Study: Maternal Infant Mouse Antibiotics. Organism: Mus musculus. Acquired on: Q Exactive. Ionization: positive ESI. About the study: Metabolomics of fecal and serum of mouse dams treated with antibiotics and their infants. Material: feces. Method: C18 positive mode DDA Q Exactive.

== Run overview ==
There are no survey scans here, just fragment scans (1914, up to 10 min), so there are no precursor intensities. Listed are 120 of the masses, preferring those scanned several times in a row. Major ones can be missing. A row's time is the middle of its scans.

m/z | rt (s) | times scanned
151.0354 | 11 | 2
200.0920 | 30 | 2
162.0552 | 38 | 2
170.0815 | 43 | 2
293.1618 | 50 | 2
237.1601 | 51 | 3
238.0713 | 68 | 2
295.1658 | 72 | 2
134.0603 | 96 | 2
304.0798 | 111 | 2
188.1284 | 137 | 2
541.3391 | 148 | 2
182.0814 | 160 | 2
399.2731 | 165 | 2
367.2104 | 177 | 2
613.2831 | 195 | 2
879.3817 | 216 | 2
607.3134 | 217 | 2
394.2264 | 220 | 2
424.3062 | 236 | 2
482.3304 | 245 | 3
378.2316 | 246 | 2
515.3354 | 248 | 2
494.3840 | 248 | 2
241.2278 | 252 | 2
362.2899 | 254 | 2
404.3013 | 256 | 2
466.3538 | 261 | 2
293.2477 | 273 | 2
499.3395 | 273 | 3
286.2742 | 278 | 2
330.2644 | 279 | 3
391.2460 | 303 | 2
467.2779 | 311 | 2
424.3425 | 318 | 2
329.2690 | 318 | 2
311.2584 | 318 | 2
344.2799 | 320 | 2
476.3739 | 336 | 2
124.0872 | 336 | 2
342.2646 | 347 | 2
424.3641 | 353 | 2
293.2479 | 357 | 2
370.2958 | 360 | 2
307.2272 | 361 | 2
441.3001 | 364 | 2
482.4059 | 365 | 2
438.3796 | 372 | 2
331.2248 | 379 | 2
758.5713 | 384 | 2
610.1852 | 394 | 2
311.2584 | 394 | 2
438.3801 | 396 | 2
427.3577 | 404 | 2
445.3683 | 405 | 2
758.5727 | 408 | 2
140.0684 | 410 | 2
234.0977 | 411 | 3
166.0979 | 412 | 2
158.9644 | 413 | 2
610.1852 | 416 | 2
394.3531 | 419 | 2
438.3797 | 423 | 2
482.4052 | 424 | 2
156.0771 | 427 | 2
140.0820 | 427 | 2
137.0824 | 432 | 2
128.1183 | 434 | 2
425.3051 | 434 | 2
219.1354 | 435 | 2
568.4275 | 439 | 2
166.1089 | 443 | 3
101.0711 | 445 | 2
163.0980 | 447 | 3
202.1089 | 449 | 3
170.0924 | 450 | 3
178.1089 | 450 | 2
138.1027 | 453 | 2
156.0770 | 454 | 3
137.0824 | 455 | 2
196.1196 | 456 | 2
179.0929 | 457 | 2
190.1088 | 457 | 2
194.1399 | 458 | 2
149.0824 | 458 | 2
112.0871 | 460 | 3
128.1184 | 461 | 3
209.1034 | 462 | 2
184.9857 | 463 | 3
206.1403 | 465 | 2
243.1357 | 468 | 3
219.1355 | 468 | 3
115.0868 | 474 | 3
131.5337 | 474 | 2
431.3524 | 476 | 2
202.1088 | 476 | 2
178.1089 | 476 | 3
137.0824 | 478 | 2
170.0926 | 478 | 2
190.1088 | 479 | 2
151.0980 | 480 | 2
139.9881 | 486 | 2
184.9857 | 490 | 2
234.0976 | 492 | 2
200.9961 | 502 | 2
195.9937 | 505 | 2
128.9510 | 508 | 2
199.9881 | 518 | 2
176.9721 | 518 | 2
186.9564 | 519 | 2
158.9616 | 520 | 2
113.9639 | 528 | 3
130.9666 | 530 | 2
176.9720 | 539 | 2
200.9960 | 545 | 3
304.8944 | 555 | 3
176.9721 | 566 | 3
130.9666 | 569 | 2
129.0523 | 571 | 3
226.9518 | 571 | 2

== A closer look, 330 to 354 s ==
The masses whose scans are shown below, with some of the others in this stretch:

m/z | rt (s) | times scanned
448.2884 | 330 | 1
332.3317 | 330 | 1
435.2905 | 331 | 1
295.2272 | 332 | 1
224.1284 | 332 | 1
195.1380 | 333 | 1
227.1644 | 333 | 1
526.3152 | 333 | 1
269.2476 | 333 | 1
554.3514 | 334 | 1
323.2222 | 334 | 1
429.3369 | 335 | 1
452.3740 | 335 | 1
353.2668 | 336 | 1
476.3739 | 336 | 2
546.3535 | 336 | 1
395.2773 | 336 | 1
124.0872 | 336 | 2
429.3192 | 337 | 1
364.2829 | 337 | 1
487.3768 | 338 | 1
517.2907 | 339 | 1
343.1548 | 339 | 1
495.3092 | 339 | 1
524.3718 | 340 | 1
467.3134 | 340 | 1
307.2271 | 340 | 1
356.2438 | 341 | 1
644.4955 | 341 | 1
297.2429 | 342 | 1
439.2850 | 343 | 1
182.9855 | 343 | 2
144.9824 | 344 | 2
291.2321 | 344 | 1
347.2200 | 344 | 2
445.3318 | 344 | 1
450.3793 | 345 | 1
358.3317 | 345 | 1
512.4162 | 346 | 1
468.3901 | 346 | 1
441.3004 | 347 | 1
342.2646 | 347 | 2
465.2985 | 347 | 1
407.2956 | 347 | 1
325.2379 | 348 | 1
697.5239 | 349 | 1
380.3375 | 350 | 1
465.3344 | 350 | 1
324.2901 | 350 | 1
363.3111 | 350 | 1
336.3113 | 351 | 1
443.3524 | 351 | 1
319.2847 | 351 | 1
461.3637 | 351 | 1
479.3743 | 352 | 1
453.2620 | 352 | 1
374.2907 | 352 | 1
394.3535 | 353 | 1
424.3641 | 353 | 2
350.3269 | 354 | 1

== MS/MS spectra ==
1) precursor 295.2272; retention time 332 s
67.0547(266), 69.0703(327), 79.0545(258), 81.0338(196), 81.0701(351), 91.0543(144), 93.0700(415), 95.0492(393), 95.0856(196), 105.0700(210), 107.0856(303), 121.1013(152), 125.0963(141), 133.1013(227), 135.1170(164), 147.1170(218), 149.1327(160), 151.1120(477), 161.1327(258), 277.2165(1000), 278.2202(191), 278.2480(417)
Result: Ion C18H31O3+, likely [M+H]+ of C18H30O3; structure open. Confidence 0.99.
Fragment ions:
67.0547 = C5H7+
69.0703 = C5H9+
79.0545 = C6H7+
81.0338 = C5H5O+
81.0701 = C6H9+
91.0543 = C7H7+
93.0700 = C7H9+
95.0492 = C6H7O+
95.0856 = C7H11+
105.0700 = C8H9+
107.0856 = C8H11+
121.1013 = C9H13+
125.0963 = C8H13O+
133.1013 = C10H13+
135.1170 = C10H15+
147.1170 = C11H15+
149.1327 = C11H17+
151.1120 = C10H15O+
161.1327 = C12H17+
277.2165 = C18H29O2+ (loss of H2O)

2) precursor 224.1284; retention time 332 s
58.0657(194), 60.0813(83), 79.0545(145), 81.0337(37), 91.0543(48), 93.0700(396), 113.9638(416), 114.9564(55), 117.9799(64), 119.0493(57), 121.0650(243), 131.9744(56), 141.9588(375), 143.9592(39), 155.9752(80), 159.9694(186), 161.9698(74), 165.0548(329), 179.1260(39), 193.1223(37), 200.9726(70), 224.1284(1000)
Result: Ion formula C12H18NO3+; adduct and structure open. Confidence 1.00.
Fragment ions:
58.0657 = C3H8N+
60.0813 = C3H10N+
79.0545 = C6H7+
81.0337 = C5H5O+
91.0543 = C7H7+
93.0700 = C7H9+
119.0493 = C8H7O+
121.0650 = C8H9O+
165.0548 = C9H9O3+ (loss of C3H9N)
224.1284 = C12H18NO3+ precursor

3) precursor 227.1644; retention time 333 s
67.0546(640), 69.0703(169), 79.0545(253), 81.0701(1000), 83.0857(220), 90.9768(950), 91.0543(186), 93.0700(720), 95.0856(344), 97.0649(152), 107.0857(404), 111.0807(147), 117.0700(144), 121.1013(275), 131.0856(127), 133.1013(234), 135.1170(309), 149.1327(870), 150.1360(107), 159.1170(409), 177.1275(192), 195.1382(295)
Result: Ion C13H23O3+, likely [M+H]+ of C13H22O3; structure open. Confidence 0.86.
Fragment ions:
67.0546 = C5H7+
69.0703 = C5H9+
79.0545 = C6H7+
81.0701 = C6H9+
83.0857 = C6H11+
91.0543 = C7H7+
93.0700 = C7H9+
95.0856 = C7H11+
97.0649 = C6H9O+
107.0857 = C8H11+
111.0807 = C7H11O+
117.0700 = C9H9+
121.1013 = C9H13+
131.0856 = C10H11+
133.1013 = C10H13+
135.1170 = C10H15+ (loss of C3H8O3)
149.1327 = C11H17+ (loss of C2H6O3)
159.1170 = C12H15+
177.1275 = C12H17O+
195.1382 = C12H19O2+ (loss of CH4O)

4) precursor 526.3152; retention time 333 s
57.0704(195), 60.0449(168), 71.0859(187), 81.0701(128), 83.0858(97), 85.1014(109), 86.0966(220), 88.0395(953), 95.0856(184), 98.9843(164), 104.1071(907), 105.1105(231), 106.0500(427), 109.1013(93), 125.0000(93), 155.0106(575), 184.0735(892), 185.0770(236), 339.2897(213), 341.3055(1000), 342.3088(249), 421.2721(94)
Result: Tentatively the lipid LPS 18:0 (C24H48NO9P, [M+H]+). Confidence 0.91.
Fragment ions:
57.0704 = C4H9+
60.0449 = C2H6NO+
71.0859 = C5H11+
81.0701 = C6H9+
83.0858 = C6H11+
85.1014 = C6H13+
86.0966 = C5H12N+
88.0395 = C3H6NO2+
95.0856 = C7H11+
98.9843 = H4O4P+
104.1071 = C5H14NO+
106.0500 = C3H8NO3+
109.1013 = C8H13+
125.0000 = C2H6O4P+
155.0106 = C3H8O5P+
184.0735 = C5H15NO4P+
339.2897 = C21H39O3+
341.3055 = C21H41O3+
421.2721 = C21H42O6P+

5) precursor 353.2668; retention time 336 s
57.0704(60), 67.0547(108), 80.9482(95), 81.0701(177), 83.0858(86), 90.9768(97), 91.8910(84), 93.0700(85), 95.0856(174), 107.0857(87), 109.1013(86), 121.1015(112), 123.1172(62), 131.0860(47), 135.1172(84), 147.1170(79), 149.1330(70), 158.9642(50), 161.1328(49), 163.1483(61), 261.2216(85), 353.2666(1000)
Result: Ion C19H38NaO4+, likely [M+Na]+ of C19H38O4; structure open. This ion alone may not settle the call. Confidence 0.92.
Fragment ions:
57.0704 = C4H9+
67.0547 = C5H7+
81.0701 = C6H9+
83.0858 = C6H11+
93.0700 = C7H9+
95.0856 = C7H11+
107.0857 = C8H11+
109.1013 = C8H13+
121.1015 = C9H13+
123.1172 = C9H15+
131.0860 = C10H11+
135.1172 = C10H15+
147.1170 = C11H15+
149.1330 = C11H17+
161.1328 = C12H17+
163.1483 = C12H19+
261.2216 = C18H29O+
353.2666 = C19H38NaO4+ precursor

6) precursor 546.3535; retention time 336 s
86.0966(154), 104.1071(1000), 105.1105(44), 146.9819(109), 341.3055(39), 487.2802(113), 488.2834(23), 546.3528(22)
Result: Ion C26H54NNaO7P+, likely [M+Na]+ of C26H54NO7P; structure open. Confidence 0.99.
Fragment ions:
86.0966 = C5H12N+
104.1071 = C5H14NO+
146.9819 = C2H5NaO4P+
487.2802 = C23H45NaO7P+ (loss of C3H9N)
546.3528 = C26H54NNaO7P+ precursor

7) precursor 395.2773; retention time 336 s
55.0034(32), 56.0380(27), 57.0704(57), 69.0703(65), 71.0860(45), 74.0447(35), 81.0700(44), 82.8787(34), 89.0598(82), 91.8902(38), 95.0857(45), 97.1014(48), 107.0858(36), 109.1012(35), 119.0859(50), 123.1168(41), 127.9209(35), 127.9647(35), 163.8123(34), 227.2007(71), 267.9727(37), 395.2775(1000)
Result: Tentative composition C21H40NaO5+. This ion alone may not settle the call. Confidence 0.66.
Fragment ions:
57.0704 = C4H9+
69.0703 = C5H9+
71.0860 = C5H11+
81.0700 = C6H9+
95.0857 = C7H11+
97.1014 = C7H13+
107.0858 = C8H11+
109.1012 = C8H13+
119.0859 = C9H11+
123.1168 = C9H15+
227.2007 = C14H27O2+
395.2775 = C21H40NaO5+ precursor

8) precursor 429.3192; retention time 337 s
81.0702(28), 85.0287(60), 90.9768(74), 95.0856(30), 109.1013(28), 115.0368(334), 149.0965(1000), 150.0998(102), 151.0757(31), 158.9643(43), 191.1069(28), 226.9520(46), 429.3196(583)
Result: Ion C22H46NaO6+, likely [M+Na]+ of C22H46O6; structure open. A better scan would help confirm this. Confidence 0.72.
Fragment ions:
85.0287 = C4H5O2+
115.0368 = C3H8NaO3+
149.0965 = C10H13O+
429.3196 = C22H46NaO6+ precursor

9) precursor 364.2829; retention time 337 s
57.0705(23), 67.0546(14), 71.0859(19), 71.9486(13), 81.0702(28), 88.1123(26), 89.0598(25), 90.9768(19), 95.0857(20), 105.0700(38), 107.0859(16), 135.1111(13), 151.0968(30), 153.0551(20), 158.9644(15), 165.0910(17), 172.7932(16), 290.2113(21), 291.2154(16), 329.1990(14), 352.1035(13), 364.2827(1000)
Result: Tentatively the lipid Cer 20:1;O2 (C20H39NO3, [M+Na]+). This ion alone may not settle the call. Confidence 0.66.
Fragment ions:
57.0705 = C4H9+
67.0546 = C5H7+
71.0859 = C5H11+
81.0702 = C6H9+
88.1123 = C5H14N+
95.0857 = C7H11+
105.0700 = C8H9+
107.0859 = C8H11+
165.0910 = C10H13O2+
364.2827 = C20H39NNaO3+ precursor

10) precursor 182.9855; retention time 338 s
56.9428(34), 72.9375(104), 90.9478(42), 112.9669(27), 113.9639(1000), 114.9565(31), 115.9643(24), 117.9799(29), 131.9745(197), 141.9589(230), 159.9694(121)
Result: Likely inorganic or metal-containing ion. Confidence 0.80.

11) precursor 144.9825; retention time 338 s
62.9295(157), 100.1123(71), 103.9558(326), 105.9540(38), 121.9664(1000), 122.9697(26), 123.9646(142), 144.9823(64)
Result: Likely inorganic or metal-containing ion. Confidence 0.80.

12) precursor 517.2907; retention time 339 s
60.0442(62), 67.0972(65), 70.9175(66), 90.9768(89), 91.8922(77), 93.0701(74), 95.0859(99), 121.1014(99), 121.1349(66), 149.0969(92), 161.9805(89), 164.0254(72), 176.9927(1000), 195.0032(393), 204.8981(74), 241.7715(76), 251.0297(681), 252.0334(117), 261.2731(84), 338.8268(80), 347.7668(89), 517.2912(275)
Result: Tentative composition C24H47NaO8P+. Confidence 0.59.
Fragment ions:
93.0701 = C7H9+
95.0859 = C7H11+
121.1014 = C9H13+
149.0969 = C10H13O+
176.9927 = C3H7NaO5P+
195.0032 = C3H9NaO6P+
251.0297 = C6H13NaO7P+
517.2912 = C24H47NaO8P+ precursor

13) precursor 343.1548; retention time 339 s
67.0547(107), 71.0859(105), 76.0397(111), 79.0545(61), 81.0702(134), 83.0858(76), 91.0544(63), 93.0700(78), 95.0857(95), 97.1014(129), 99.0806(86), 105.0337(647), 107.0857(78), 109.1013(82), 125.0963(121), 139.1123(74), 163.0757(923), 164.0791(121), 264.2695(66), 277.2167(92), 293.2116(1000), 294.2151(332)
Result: Ion formula C20H23O5+; adduct and structure open. A better scan would help confirm this. Confidence 0.98.
Fragment ions:
67.0547 = C5H7+
71.0859 = C5H11+
79.0545 = C6H7+
81.0702 = C6H9+
83.0858 = C6H11+
91.0544 = C7H7+
93.0700 = C7H9+
95.0857 = C7H11+
97.1014 = C7H13+
99.0806 = C6H11O+
105.0337 = C7H5O+
107.0857 = C8H11+
109.1013 = C8H13+
125.0963 = C8H13O+
139.1123 = C9H15O+
163.0757 = C10H11O2+

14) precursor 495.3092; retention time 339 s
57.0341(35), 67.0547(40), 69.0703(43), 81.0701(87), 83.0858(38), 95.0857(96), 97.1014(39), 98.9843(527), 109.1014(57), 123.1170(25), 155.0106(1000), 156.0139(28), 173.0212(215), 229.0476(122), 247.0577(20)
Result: Ion C24H48O8P+, likely [M+H]+ of C24H47O8P; structure open. Confidence 0.99.
Fragment ions:
67.0547 = C5H7+
69.0703 = C5H9+
81.0701 = C6H9+
95.0857 = C7H11+
98.9843 = H4O4P+
109.1014 = C8H13+
155.0106 = C3H8O5P+
173.0212 = C3H10O6P+
229.0476 = C6H14O7P+

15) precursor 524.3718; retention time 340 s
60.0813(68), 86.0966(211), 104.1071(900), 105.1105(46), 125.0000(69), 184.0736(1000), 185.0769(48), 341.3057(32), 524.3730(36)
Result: Elutes with scan 6, and together they fit one molecule, C26H54NO7P, as [M+Na]+ there and [M+H]+ here. Fragments are those of a lysophosphatidylcholine. Mass fits LPC 18:0, C26H54NO7P, as [M+H]+.
Fragment ions:
60.0813 = C3H10N+
86.0966 = C5H12N+
104.1071 = C5H14NO+
125.0000 = C2H6O4P+
184.0736 = C5H15NO4P+
524.3730 = C26H55NO7P+ precursor

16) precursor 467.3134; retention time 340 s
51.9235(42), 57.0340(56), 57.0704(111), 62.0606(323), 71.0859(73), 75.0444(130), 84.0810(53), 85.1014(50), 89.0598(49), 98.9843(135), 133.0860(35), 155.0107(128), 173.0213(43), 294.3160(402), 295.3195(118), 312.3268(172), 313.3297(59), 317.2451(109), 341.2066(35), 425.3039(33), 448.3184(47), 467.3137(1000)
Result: Low-mass fragments fit 133.0860 C6H13O3+, 89.0598 C4H9O2+, 85.1014 C6H13+, 84.0810 C5H10N+, 75.0444 C3H7O2+, 71.0859 C5H11+, 62.0606 C2H8NO+, 57.0704 C4H9+, 57.0340 C3H5O+. No formula scored well. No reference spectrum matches.

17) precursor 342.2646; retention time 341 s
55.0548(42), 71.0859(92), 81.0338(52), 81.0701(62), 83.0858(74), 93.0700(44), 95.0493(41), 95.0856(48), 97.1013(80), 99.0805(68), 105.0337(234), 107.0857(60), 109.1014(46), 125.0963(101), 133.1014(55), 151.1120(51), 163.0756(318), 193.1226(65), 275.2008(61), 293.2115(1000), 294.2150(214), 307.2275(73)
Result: Tentatively the lipid FA 18:3;O2 methyl ester (C19H32O4, [M+NH4]+). Confidence 0.51.
Fragment ions:
55.0548 = C4H7+
71.0859 = C5H11+
81.0338 = C5H5O+
81.0701 = C6H9+
83.0858 = C6H11+
93.0700 = C7H9+
95.0493 = C6H7O+
95.0856 = C7H11+
97.1013 = C7H13+
99.0805 = C6H11O+
105.0337 = C7H5O+
107.0857 = C8H11+
109.1014 = C8H13+
125.0963 = C8H13O+
133.1014 = C10H13+
151.1120 = C10H15O+
163.0756 = C10H11O2+
275.2008 = C18H27O2+
293.2115 = C18H29O3+
307.2275 = C19H31O3+ (loss of H2O + NH3)

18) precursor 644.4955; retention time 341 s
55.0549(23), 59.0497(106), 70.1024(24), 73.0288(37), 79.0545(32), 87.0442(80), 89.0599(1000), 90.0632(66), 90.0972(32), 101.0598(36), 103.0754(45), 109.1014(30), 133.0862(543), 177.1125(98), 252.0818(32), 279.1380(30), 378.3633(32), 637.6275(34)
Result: Tentatively CCCCCCCCCCCCOCCOCCOCCOCCOCCOCCOCCOCCOCCOCCO or a related isomer (C32H66O11, [M+NH4]+). Confidence 0.63. Likely class: Organooxygen compounds.
Fragment ions:
59.0497 = C3H7O+
87.0442 = C4H7O2+
89.0599 = C4H9O2+
103.0754 = C5H11O2+
133.0862 = C6H13O3+
177.1125 = C8H17O4+

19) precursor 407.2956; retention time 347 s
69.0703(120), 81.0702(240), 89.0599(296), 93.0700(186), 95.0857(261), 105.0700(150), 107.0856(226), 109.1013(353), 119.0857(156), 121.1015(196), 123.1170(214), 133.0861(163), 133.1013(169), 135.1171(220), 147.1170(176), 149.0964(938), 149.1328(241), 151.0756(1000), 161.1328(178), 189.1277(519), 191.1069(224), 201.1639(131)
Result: Ion formula C28H39O2+; adduct and structure open. Confidence 0.99.
Fragment ions:
69.0703 = C5H9+
81.0702 = C6H9+
93.0700 = C7H9+
95.0857 = C7H11+
105.0700 = C8H9+
107.0856 = C8H11+
109.1013 = C8H13+
119.0857 = C9H11+
121.1015 = C9H13+
123.1170 = C9H15+
133.1013 = C10H13+
135.1171 = C10H15+
147.1170 = C11H15+
149.0964 = C10H13O+
149.1328 = C11H17+
151.0756 = C9H11O2+
161.1328 = C12H17+
189.1277 = C13H17O+
191.1069 = C12H15O2+
201.1639 = C15H21+

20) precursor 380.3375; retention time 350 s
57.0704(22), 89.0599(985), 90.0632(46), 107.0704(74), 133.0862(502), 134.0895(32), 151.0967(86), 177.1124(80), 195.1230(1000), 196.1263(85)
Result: Tentatively 3,6,9,12-Tetraoxatetracosan-1-ol, CCCCCCCCCCCCOCCOCCOCCOCCO or a related isomer (C20H42O5, [M+NH4]+). Confidence 0.69.
Fragment ions:
107.0704 = C4H11O3+
151.0967 = C6H15O4+
195.1230 = C8H19O5+

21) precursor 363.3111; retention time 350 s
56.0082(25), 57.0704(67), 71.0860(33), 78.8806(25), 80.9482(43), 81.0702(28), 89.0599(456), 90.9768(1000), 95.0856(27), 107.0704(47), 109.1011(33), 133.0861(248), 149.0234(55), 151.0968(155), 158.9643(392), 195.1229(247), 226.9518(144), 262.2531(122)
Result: Comes out with scan 20, and together they fit one molecule, C20H42O5, as [M+NH4]+ there and [M+H]+ here. The ion is then C20H43O5+.

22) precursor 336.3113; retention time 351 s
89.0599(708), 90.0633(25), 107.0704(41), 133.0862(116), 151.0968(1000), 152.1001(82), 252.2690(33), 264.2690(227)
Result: Ion formula C18H42NO4+; adduct and structure open. Confidence 0.98.
Fragment ions:
107.0704 = C4H11O3+
151.0968 = C6H15O4+
264.2690 = C18H34N+

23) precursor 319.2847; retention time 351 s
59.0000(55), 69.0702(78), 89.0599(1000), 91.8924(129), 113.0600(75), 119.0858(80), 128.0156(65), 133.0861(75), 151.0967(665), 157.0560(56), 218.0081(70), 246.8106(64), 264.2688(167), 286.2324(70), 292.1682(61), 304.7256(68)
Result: Ion C18H39O4+, likely [M+H]+ of C18H38O4; structure open. Confidence 0.99.
Fragment ions:
69.0702 = C5H9+
113.0600 = C6H9O2+
119.0858 = C9H11+
151.0967 = C6H15O4+

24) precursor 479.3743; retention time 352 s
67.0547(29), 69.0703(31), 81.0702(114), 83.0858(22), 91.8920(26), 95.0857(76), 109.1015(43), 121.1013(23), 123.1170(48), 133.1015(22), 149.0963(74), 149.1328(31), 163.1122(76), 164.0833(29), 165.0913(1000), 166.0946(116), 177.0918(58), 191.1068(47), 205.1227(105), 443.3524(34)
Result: Ion C29H51O5+, likely [M+H]+ of C29H50O5; structure open. Confidence 0.95. Likely class: Prenol lipids.
Fragment ions:
81.0702 = C6H9+
95.0857 = C7H11+
109.1015 = C8H13+
123.1170 = C9H15+
149.0963 = C10H13O+
163.1122 = C11H15O+
165.0913 = C10H13O2+
177.0918 = C11H13O2+
191.1068 = C12H15O2+
205.1227 = C13H17O2+

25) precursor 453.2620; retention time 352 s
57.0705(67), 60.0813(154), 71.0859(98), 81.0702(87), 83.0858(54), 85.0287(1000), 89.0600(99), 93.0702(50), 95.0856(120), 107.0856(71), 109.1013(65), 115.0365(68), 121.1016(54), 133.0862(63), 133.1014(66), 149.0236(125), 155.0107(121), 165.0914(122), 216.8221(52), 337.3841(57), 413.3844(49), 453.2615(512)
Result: Low-mass fragments fit 165.0914 C10H13O2+, 133.1014 C10H13+, 133.0862 C6H13O3+, 121.1016 C9H13+, 109.1013 C8H13+, 107.0856 C8H11+, 95.0856 C7H11+, 93.0702 C7H9+, 89.0600 C4H9O2+, 85.0287 C4H5O2+, 83.0858 C6H11+, 81.0702 C6H9+, 71.0859 C5H11+, 60.0813 C3H10N+. Often a marker: 85.0287 (the acylcarnitine marker); isomers are possible. No formula scored well. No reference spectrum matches.

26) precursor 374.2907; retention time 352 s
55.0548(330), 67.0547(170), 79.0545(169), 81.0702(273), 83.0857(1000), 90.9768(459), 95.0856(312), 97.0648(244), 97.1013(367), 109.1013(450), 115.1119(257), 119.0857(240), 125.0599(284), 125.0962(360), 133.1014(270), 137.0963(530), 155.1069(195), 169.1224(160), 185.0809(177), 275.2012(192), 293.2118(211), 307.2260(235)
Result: Ion C20H40NO5+, likely [M+NH4]+ of C20H36O5; structure open. Confidence 0.79.
Fragment ions:
55.0548 = C4H7+
67.0547 = C5H7+
79.0545 = C6H7+
81.0702 = C6H9+
83.0857 = C6H11+
95.0856 = C7H11+
97.0648 = C6H9O+
97.1013 = C7H13+
109.1013 = C8H13+
115.1119 = C7H15O+
119.0857 = C9H11+
125.0599 = C7H9O2+
125.0962 = C8H13O+
133.1014 = C10H13+
137.0963 = C9H13O+
155.1069 = C9H15O2+
169.1224 = C10H17O2+
185.0809 = C9H13O4+
275.2012 = C18H27O2+
293.2118 = C18H29O3+

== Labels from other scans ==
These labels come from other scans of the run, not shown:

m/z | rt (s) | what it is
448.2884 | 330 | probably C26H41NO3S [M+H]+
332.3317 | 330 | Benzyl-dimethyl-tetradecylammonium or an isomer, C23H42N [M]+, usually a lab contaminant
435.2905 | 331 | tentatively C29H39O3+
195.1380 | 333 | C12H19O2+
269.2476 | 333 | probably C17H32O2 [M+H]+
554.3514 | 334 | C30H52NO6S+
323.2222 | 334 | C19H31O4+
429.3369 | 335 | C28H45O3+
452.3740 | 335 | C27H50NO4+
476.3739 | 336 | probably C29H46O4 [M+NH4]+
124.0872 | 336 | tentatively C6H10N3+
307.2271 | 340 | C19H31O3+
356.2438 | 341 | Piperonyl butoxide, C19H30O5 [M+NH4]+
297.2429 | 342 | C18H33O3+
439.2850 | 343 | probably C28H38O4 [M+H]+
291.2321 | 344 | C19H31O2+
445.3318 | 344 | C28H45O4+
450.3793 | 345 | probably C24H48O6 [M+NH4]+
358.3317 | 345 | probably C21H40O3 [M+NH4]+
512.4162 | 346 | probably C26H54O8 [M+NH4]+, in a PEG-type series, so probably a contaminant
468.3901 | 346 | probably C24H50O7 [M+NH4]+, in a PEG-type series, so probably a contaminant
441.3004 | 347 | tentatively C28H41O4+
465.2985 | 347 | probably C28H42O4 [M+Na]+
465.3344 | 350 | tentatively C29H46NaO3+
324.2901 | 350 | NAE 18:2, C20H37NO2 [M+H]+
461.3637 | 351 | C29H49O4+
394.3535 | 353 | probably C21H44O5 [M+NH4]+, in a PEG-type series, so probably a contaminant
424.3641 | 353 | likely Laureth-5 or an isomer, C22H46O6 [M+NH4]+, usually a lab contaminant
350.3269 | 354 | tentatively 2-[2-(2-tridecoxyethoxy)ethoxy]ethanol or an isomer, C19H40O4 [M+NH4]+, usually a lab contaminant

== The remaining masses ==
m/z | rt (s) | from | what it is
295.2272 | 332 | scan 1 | probably C18H30O3 [M+H]+
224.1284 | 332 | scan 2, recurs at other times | C12H18NO3+ (perhaps background, or a peak's tail)
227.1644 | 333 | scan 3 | probably C13H22O3 [M+H]+
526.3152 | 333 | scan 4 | tentatively LPS 18:0, C24H48NO9P [M+H]+
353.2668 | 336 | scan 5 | probably C19H38O4 [M+Na]+
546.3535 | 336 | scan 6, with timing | probably [M+Na]+ of the molecule that gives 524.3718 (LPC 18:0)
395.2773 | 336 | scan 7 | tentatively C21H40NaO5+
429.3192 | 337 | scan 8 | probably C22H46O6 [M+Na]+
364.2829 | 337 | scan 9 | tentatively Cer 20:1;O2, C20H39NO3 [M+Na]+
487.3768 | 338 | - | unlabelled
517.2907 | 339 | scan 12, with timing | probably [M+Na]+ of the molecule that gives 495.3092 (C24H47O8P)
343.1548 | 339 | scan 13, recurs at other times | probably C20H23O5+ (perhaps background, or a peak's tail)
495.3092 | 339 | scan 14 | probably C24H47O8P [M+H]+
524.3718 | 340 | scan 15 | LPC 18:0, C26H54NO7P [M+H]+
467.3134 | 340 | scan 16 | unlabelled
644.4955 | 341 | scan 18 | tentatively CCCCCCCCCCCCOCCOCCOCCOCCOCCOCCOCCOCCOCCOCCO or an isomer, C32H66O11 [M+NH4]+, usually a lab contaminant
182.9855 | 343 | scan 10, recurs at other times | probably an inorganic or metal-containing ion (perhaps background, or a peak's tail)
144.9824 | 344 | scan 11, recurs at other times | probably an inorganic or metal-containing ion (perhaps background, or a peak's tail)
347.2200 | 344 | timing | probably [M+Na]+ of the molecule that gives 342.2646 (tentatively FA 18:3;O2 methyl ester)
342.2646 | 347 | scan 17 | tentatively FA 18:3;O2 methyl ester, C19H32O4 [M+NH4]+
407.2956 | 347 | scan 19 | C28H39O2+
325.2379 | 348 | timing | probably [M+H]+ of the molecule that gives 342.2646 (tentatively FA 18:3;O2 methyl ester)
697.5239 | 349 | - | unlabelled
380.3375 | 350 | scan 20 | tentatively 3,6,9,12-Tetraoxatetracosan-1-ol or an isomer, C20H42O5 [M+NH4]+, usually a lab contaminant
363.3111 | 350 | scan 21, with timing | probably [M+H]+ of the molecule that gives 380.3375 (tentatively 3,6,9,12-Tetraoxatetracosan-1-ol or an isomer), usually a lab contaminant
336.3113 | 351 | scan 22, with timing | probably [M+NH4]+ of the molecule that gives 319.2847 (C18H38O4)
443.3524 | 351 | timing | probably [M+H-2H2O]+ of the molecule that gives 479.3743 (C29H50O5)
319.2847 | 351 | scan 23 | probably C18H38O4 [M+H]+
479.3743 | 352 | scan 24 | probably C29H50O5 [M+H]+
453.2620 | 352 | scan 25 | unlabelled
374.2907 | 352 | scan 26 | probably C20H36O5 [M+NH4]+

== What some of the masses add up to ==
- At 339 s, 2 masses probably come from one molecule, C24H47O8P: 495.3092 [M+H]+ and 517.2907 [M+Na]+.
- At 340 s, 2 masses probably come from one molecule, LPC 18:0 (C26H54NO7P): 524.3718 [M+H]+ and 546.3535 [M+Na]+.
- At 347 s, 3 masses probably come from one molecule, tentatively FA 18:3;O2 methyl ester (C19H32O4): 342.2646 [M+NH4]+, 325.2379 [M+H]+ and 347.2200 [M+Na]+.
- At 350 s, 2 masses probably come from one molecule, tentatively 3,6,9,12-Tetraoxatetracosan-1-ol or an isomer (C20H42O5), usually a lab contaminant: 380.3375 [M+NH4]+ and 363.3111 [M+H]+.
- At 351 s, 2 masses probably come from one molecule, C18H38O4: 319.2847 [M+H]+ and 336.3113 [M+NH4]+.
- At 352 s, 2 masses probably come from one molecule, C29H50O5: 479.3743 [M+H]+ and 443.3524 [M+H-2H2O]+.